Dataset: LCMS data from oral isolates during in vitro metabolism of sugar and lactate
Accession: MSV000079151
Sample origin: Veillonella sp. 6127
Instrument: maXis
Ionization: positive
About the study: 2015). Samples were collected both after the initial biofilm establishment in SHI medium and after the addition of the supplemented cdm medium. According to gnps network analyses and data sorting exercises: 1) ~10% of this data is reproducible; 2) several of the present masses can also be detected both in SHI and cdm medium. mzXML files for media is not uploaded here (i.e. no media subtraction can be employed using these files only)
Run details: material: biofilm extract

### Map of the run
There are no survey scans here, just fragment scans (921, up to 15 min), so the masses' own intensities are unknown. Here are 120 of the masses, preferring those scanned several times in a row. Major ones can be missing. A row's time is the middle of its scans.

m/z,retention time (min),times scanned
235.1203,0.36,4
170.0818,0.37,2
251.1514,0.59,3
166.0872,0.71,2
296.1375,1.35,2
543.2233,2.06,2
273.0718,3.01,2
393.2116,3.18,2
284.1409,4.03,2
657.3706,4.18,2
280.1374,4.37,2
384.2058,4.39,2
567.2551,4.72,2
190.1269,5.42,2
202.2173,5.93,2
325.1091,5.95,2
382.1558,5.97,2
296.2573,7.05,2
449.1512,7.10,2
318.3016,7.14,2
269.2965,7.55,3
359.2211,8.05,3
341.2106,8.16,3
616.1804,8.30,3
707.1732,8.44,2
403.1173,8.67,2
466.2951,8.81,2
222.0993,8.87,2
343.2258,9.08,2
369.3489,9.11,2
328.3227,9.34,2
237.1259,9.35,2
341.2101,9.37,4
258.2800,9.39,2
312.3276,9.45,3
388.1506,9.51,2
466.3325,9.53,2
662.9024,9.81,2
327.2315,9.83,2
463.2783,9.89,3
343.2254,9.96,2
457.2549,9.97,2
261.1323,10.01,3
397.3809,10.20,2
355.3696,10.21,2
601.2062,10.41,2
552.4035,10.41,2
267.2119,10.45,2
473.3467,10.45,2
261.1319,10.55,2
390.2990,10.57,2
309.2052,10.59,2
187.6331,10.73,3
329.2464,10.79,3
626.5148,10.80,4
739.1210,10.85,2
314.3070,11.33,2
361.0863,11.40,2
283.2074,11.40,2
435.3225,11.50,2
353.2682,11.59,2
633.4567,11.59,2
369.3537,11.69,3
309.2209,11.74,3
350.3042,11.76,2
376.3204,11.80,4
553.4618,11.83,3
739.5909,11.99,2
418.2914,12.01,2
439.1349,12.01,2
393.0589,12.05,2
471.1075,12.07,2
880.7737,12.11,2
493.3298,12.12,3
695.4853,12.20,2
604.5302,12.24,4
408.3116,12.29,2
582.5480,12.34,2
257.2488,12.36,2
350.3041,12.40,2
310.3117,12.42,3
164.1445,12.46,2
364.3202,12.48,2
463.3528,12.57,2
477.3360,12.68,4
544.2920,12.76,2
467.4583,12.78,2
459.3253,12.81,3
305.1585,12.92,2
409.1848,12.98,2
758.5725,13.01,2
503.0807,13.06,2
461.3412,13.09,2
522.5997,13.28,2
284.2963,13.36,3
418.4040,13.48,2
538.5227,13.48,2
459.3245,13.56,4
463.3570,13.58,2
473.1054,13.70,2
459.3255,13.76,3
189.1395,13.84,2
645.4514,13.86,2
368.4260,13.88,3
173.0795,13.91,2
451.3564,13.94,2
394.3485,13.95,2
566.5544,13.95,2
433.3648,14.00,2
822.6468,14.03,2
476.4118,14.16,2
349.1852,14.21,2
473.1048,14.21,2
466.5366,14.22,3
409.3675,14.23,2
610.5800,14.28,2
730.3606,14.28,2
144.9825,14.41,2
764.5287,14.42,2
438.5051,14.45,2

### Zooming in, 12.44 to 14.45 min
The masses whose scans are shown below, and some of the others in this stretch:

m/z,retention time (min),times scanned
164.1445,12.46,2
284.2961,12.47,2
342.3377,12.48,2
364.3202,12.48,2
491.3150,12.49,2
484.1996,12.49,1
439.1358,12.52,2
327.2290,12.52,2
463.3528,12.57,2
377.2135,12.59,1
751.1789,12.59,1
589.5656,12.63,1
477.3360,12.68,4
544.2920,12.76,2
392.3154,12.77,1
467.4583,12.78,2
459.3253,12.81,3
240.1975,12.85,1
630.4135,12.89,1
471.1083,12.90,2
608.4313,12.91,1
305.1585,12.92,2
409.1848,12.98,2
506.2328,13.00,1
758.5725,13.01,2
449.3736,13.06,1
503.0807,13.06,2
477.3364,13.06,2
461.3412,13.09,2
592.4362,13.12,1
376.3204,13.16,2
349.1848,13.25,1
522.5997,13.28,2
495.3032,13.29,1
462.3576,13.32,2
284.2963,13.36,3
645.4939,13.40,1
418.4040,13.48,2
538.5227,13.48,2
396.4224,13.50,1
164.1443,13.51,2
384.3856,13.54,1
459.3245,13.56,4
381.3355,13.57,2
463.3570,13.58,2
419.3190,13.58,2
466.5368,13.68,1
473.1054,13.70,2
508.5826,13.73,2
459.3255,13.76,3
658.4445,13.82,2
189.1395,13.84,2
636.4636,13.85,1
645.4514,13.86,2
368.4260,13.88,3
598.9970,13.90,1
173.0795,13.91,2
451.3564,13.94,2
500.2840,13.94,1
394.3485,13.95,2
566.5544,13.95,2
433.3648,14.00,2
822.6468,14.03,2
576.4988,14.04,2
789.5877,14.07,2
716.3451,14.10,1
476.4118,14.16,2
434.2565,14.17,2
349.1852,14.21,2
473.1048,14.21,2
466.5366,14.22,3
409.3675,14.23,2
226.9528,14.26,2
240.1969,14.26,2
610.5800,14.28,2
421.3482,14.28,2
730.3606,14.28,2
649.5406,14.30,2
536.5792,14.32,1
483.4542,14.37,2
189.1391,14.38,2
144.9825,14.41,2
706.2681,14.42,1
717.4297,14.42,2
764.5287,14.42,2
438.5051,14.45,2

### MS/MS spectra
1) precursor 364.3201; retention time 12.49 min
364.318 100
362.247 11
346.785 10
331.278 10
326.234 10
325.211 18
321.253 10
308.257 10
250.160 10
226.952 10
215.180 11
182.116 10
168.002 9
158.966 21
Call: Best ion formula, uncertain: C21H43NNaO2+. This ion alone may not settle the call.

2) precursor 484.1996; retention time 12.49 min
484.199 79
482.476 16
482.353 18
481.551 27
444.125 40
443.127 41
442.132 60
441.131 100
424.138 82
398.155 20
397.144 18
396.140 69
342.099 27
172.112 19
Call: No annotation.

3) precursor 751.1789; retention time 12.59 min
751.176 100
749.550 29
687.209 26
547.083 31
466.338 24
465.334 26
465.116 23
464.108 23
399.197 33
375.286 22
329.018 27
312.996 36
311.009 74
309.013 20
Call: No annotation.

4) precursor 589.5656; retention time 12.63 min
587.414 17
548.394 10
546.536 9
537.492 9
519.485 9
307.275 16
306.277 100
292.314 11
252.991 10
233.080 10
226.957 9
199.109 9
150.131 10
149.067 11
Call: Ranked ion formulas (unconfirmed): C38H73N2O2+, score 0.12.

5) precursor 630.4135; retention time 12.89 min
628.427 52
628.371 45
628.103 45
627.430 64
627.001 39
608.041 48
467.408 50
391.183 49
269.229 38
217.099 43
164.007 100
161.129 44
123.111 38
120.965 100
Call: Best ion formula, uncertain: C31H62NNaO8P+.

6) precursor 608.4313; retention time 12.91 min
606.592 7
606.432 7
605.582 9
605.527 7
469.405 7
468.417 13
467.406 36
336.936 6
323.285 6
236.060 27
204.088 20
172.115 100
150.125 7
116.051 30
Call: phosphatidylethanolamine; PE 26:0; C31H62NO8P; [M+H]+. Sum composition; the individual chains are not resolved.
Fragment ions: 204.088: C8H14NO5+ | 467.406: C29H55O4+

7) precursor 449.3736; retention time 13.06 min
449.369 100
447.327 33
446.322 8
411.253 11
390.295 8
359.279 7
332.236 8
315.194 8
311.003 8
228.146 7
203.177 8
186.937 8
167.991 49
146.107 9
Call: Precursor loses C3H9N to 390.295.

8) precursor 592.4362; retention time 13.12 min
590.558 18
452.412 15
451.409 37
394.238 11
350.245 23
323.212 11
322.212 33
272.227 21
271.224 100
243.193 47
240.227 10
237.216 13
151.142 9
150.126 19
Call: Best ion formula, uncertain: C31H63NO7P+. Confidence 0.57. Likely class: Glycerophospholipids.
Fragment ions: 150.126: C10H16N+ | 243.193: C14H27O3+ | 271.224: C16H31O3+ | 350.245: C17H37NO4P+ | 394.238: C18H37NO6P+

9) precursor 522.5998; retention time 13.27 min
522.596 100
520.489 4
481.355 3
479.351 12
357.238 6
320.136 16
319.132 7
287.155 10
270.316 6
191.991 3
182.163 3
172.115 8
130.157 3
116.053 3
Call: Best ion formula, uncertain: C36H76N+. This scan alone may not settle the call.

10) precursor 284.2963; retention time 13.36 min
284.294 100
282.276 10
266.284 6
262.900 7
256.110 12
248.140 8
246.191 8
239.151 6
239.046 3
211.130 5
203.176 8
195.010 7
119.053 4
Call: Best ion formula, uncertain: C18H38NO+.

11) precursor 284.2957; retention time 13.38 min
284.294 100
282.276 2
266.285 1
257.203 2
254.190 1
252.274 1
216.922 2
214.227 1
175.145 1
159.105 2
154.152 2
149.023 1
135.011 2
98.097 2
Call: Best ion formula, uncertain: C18H38NO+.

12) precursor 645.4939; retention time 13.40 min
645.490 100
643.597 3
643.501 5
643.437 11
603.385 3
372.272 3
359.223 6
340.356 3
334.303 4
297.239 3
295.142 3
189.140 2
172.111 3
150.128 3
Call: Fragments with one fitting formula: 150.128 C10H16N+.

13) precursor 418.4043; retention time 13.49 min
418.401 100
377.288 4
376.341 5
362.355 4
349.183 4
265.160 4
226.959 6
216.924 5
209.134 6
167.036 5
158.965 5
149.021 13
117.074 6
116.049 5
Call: Best ion formula, uncertain: C26H53NNaO+. This ion alone may not settle the call.

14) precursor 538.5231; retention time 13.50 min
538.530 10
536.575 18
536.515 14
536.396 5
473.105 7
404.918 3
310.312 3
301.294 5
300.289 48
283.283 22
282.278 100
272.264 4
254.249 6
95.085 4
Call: Ion formula C34H68NO3+; adduct and structure open. This scan alone may not settle the call. Confidence 0.97.
Fragment ions: 254.249: C16H32NO+ | 282.278: C18H36NO+ | 300.289: C18H38NO2+

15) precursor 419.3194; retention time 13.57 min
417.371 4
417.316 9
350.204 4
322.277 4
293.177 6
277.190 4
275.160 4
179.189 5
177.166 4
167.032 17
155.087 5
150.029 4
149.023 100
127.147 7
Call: C26H43O4+; most likely C26H42O4 as [M+H]+. No structure assigned. Confidence 0.81. Likely class: Benzene and substituted derivatives.
Fragment ions: 127.147: C9H19+ | 149.023: C8H5O3+ | 155.087: C12H11+ | 167.032: C8H7O4+ | 275.160: C17H23O3+ | 293.177: C17H25O4+

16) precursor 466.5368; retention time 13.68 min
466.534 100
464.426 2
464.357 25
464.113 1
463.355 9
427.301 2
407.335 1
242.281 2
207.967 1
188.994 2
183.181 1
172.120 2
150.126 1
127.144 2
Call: Best ion formula, uncertain: C32H68N+. This scan alone may not settle the call.

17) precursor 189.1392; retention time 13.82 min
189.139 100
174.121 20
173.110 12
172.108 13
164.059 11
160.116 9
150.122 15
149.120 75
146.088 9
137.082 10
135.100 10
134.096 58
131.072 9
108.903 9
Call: Ion formula C12H17N2+; adduct and structure open. This scan alone may not settle the call.

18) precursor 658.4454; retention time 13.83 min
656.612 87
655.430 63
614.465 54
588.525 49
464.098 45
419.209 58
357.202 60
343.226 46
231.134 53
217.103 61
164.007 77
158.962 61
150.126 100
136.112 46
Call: Tentatively the lipid PE 28:0 (C33H66NO8P, [M+Na]+). This ion alone may not settle the call. Confidence 0.69.
Fragment ions: 136.112: C9H14N+ | 164.007: C2H8NNaO4P+

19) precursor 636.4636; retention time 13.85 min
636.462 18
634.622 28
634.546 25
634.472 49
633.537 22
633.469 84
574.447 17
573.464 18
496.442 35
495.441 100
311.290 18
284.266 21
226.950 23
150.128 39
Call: Appears at about the same time as scan 18, and together they fit one molecule, C33H66NO8P, as [M+Na]+ there and [M+H]+ here. Level 3: PE 28:0 | C33H66NO8P | [M+H]+. Only the total of carbons and double bonds is known.
Fragment ions: 150.128: C10H16N+ | 495.441: C31H59O4+ | 636.462: C33H67NO8P+ precursor

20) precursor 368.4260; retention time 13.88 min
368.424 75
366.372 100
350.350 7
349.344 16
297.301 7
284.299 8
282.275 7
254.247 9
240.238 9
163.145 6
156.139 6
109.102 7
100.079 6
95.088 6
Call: Fragments with one fitting formula: 109.102 C8H13+.

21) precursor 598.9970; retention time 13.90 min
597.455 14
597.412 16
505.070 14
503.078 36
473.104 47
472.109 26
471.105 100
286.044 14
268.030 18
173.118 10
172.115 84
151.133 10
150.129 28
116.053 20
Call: Fragments with one fitting formula: 150.129 C10H16N+.

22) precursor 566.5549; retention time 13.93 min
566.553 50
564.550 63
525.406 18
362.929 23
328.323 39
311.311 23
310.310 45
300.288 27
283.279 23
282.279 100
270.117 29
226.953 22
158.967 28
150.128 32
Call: Ion formula C36H72NO3+; adduct and structure open. This scan alone may not settle the call.

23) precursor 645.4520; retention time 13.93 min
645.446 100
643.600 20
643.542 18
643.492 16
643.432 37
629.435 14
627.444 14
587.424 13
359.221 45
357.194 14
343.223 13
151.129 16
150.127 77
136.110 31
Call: Ranked ion formulas (unconfirmed): C37H61N2O7+, score 0.46.

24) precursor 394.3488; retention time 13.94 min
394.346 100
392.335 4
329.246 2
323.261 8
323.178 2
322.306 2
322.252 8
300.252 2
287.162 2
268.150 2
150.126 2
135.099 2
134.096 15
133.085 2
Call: Tentatively DODPA, CC(C)(C)CC(C)(C)c1ccc(Nc2ccc(C(C)(C)CC(C)(C)C)cc2)cc1 or a related isomer (C28H43N, [M+H]+). Confidence 0.57. Likely class: Benzene and substituted derivatives.
Fragment ions: 134.096: C9H12N+ | 150.126: C10H16N+ | 322.252: C23H32N+ | 394.346: C28H44N+ precursor
Candidates for C28H43N [M+H]+, with the chance of each: DODPA, CC(C)(C)CC(C)(C)c1ccc(Nc2ccc(C(C)(C)CC(C)(C)C)cc2)cc1 (43%) | CCC(C)CC(C)(C)c1ccc(Nc2ccc(C(C)(C)CC(C)(C)C)cc2)cc1 (3%) | none of these (54%)

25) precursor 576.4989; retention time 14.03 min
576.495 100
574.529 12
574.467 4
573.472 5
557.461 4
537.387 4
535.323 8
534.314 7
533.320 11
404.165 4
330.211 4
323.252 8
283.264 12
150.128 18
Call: Best ion formula, uncertain: C34H67NNaO4+. This ion alone may not settle the call.

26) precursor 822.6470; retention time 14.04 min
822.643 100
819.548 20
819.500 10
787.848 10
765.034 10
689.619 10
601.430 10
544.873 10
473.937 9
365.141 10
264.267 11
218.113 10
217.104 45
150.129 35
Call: Best ion formula, uncertain: C46H89NNaO9+. This ion alone may not settle the call.

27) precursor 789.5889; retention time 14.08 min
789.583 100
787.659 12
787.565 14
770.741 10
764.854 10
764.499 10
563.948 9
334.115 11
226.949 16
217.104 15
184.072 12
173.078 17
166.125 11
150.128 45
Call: Fragments with one fitting formula: 150.128 C10H16N+.

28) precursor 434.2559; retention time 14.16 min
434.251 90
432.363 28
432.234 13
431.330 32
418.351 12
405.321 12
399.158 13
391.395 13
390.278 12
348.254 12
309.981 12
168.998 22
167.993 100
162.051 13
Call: Precursor loses C3H2O3 to 348.254.

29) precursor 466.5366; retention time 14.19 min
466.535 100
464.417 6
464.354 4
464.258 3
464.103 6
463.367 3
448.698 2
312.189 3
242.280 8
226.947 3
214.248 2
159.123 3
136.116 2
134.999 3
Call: Best ion formula, uncertain: C32H68N+. This scan alone may not settle the call.

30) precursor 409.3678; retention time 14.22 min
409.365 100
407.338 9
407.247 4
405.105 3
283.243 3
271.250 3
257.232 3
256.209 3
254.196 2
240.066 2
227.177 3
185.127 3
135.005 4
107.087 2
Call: No confident match or formula.

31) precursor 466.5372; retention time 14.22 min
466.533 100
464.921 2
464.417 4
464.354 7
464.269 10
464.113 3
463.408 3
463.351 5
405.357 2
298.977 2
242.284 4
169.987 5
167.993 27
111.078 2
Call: Best ion formula, uncertain: C32H68N+. This scan alone may not settle the call.

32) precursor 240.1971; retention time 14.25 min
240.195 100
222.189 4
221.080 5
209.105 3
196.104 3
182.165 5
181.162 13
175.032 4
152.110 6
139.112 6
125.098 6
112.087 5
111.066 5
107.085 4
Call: Best ion formula, uncertain: C14H26NO2+. This scan alone may not settle the call.

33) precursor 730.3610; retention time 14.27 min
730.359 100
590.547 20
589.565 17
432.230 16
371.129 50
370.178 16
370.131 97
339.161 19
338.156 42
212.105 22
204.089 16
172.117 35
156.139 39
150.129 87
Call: Fragments with one fitting formula: 150.129 C10H16N+. Ranked ion formulas (unconfirmed): C43H56NO5S2+, score 0.36.

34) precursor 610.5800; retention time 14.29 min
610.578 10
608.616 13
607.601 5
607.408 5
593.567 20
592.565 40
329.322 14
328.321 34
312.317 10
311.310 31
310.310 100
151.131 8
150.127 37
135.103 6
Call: C38H76NO4+; most likely C38H75NO4 as [M+H]+. No structure assigned. Confidence 0.95.
Fragment ions: 150.127: C10H16N+ | 310.310: C20H40NO+ | 328.321: C20H42NO2+ | 592.565: C38H74NO3+ | 610.578: C38H76NO4+ precursor

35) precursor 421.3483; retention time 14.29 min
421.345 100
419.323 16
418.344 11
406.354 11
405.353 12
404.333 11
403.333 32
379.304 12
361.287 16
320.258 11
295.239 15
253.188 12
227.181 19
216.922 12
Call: Best ion formula, uncertain: C30H45O+. This scan alone may not settle the call.

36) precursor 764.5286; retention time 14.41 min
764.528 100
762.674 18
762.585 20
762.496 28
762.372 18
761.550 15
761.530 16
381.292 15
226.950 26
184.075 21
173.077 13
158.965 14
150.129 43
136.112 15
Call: Best ion formula, uncertain: C43H75NO8P+.

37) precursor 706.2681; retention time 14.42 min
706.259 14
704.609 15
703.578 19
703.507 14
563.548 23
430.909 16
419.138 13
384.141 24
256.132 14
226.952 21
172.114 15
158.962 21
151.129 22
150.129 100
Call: Fragments with one fitting formula: 150.129 C10H16N+.

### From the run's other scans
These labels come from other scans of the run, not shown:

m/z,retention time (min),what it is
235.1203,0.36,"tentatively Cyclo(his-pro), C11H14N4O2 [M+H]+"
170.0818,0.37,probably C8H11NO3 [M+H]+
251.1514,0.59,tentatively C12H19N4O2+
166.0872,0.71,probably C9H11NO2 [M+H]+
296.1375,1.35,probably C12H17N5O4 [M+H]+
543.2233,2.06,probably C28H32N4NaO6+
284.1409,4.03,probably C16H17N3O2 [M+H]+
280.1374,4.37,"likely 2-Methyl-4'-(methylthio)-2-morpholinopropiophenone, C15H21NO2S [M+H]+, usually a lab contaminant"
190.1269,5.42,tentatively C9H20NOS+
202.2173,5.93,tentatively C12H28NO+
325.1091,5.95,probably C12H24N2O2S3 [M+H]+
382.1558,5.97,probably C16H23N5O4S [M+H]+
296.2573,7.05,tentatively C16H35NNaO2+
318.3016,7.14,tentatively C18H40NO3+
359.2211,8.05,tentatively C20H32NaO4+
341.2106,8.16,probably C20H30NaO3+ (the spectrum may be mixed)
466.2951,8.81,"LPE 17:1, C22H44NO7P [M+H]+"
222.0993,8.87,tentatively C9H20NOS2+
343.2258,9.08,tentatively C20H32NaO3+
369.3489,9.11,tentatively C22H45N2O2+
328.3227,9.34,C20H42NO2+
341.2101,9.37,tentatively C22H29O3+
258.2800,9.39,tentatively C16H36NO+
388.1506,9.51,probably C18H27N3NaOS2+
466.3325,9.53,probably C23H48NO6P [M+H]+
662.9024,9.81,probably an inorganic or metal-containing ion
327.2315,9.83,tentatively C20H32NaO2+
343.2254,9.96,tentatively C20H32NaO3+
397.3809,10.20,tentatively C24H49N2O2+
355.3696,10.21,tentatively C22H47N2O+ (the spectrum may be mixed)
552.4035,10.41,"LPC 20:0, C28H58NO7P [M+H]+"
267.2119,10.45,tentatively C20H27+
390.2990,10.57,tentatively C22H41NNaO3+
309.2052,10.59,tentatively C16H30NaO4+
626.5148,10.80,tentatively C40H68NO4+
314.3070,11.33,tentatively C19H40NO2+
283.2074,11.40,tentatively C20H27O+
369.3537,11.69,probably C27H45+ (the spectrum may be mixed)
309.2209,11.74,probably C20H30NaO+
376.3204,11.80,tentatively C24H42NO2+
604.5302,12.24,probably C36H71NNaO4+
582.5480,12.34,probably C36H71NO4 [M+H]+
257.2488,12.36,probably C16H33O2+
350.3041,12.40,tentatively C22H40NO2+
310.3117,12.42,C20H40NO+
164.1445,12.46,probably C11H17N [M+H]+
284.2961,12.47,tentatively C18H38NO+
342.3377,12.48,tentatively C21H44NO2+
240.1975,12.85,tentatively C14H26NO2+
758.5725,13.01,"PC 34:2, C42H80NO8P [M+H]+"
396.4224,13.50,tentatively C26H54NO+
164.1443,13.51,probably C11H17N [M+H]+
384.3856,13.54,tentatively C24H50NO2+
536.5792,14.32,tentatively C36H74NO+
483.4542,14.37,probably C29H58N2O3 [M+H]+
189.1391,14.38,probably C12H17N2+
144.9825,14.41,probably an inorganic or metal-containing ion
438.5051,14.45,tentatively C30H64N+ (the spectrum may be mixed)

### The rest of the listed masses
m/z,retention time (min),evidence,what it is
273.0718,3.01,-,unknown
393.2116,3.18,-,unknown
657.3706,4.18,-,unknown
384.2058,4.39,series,"probably a PEG-type polymer or detergent, one of a series with steps of C2H4O"
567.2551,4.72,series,"probably a PEG-type polymer or detergent, one of a series with steps of C2H4O"
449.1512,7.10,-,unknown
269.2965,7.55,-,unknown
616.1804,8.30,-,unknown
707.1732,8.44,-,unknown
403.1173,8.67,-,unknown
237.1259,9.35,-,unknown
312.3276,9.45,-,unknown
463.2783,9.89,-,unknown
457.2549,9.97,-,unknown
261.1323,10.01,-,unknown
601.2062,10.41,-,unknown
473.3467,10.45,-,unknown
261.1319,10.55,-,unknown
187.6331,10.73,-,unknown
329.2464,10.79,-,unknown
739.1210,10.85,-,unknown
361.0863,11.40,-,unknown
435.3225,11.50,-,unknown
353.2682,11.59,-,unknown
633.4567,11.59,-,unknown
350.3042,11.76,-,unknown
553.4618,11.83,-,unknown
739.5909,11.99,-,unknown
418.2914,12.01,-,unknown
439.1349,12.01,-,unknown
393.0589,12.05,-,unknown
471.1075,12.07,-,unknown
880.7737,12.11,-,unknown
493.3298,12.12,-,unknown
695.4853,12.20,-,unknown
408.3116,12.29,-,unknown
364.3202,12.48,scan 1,tentatively C21H43NNaO2+
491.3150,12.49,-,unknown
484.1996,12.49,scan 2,unknown
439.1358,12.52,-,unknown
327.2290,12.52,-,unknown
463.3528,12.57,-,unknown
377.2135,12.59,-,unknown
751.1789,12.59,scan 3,unknown
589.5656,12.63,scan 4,unknown
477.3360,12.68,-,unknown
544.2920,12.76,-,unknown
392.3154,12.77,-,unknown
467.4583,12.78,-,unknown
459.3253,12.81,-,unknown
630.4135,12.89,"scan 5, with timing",probably [M+Na]+ of the molecule that gives 608.4313 (PE 26:0)
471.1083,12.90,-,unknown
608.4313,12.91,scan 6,"PE 26:0, C31H62NO8P [M+H]+"
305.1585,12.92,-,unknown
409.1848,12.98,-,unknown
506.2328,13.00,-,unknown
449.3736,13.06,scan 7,unknown
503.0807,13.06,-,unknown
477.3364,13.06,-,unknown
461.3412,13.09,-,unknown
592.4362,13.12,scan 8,tentatively C31H63NO7P+
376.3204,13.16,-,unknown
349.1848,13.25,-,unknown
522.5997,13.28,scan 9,tentatively C36H76N+
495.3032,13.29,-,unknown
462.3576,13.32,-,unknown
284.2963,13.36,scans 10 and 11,tentatively C18H38NO+
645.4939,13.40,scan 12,unknown
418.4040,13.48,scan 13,tentatively C26H53NNaO+
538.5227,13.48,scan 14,probably C34H68NO3+
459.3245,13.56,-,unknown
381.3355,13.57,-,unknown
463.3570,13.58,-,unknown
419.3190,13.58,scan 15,probably C26H42O4 [M+H]+
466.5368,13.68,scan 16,tentatively C32H68N+
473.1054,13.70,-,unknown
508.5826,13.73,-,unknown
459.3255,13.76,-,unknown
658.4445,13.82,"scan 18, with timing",probably [M+Na]+ of the molecule that gives 636.4636 (PE 28:0)
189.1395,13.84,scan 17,probably C12H17N2+
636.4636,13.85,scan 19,"PE 28:0, C33H66NO8P [M+H]+"
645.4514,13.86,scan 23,unknown
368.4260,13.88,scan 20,unknown
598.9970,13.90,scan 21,unknown
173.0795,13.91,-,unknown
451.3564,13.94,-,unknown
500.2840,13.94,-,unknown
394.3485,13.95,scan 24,"tentatively DODPA or an isomer, C28H43N [M+H]+, usually a lab contaminant"
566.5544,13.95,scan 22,probably C36H72NO3+
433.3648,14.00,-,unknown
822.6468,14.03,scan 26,tentatively C46H89NNaO9+
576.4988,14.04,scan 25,tentatively C34H67NNaO4+
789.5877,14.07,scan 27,unknown
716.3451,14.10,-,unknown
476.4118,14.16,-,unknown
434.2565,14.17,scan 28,unknown
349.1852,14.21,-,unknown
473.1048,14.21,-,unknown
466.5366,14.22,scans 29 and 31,tentatively C32H68N+
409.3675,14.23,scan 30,unknown
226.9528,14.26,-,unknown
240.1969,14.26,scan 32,tentatively C14H26NO2+
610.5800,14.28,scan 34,probably C38H75NO4 [M+H]+
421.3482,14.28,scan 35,tentatively C30H45O+
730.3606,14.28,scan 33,unknown
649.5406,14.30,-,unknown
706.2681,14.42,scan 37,unknown
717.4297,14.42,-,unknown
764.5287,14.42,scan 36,tentatively C43H75NO8P+

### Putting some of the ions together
- At 12.91 min, 2 masses probably come from one molecule, PE 26:0 (C31H62NO8P): 608.4313 [M+H]+ and 630.4135 [M+Na]+.
- At 13.85 min, 2 masses probably come from one molecule, PE 28:0 (C33H66NO8P): 636.4636 [M+H]+ and 658.4445 [M+Na]+.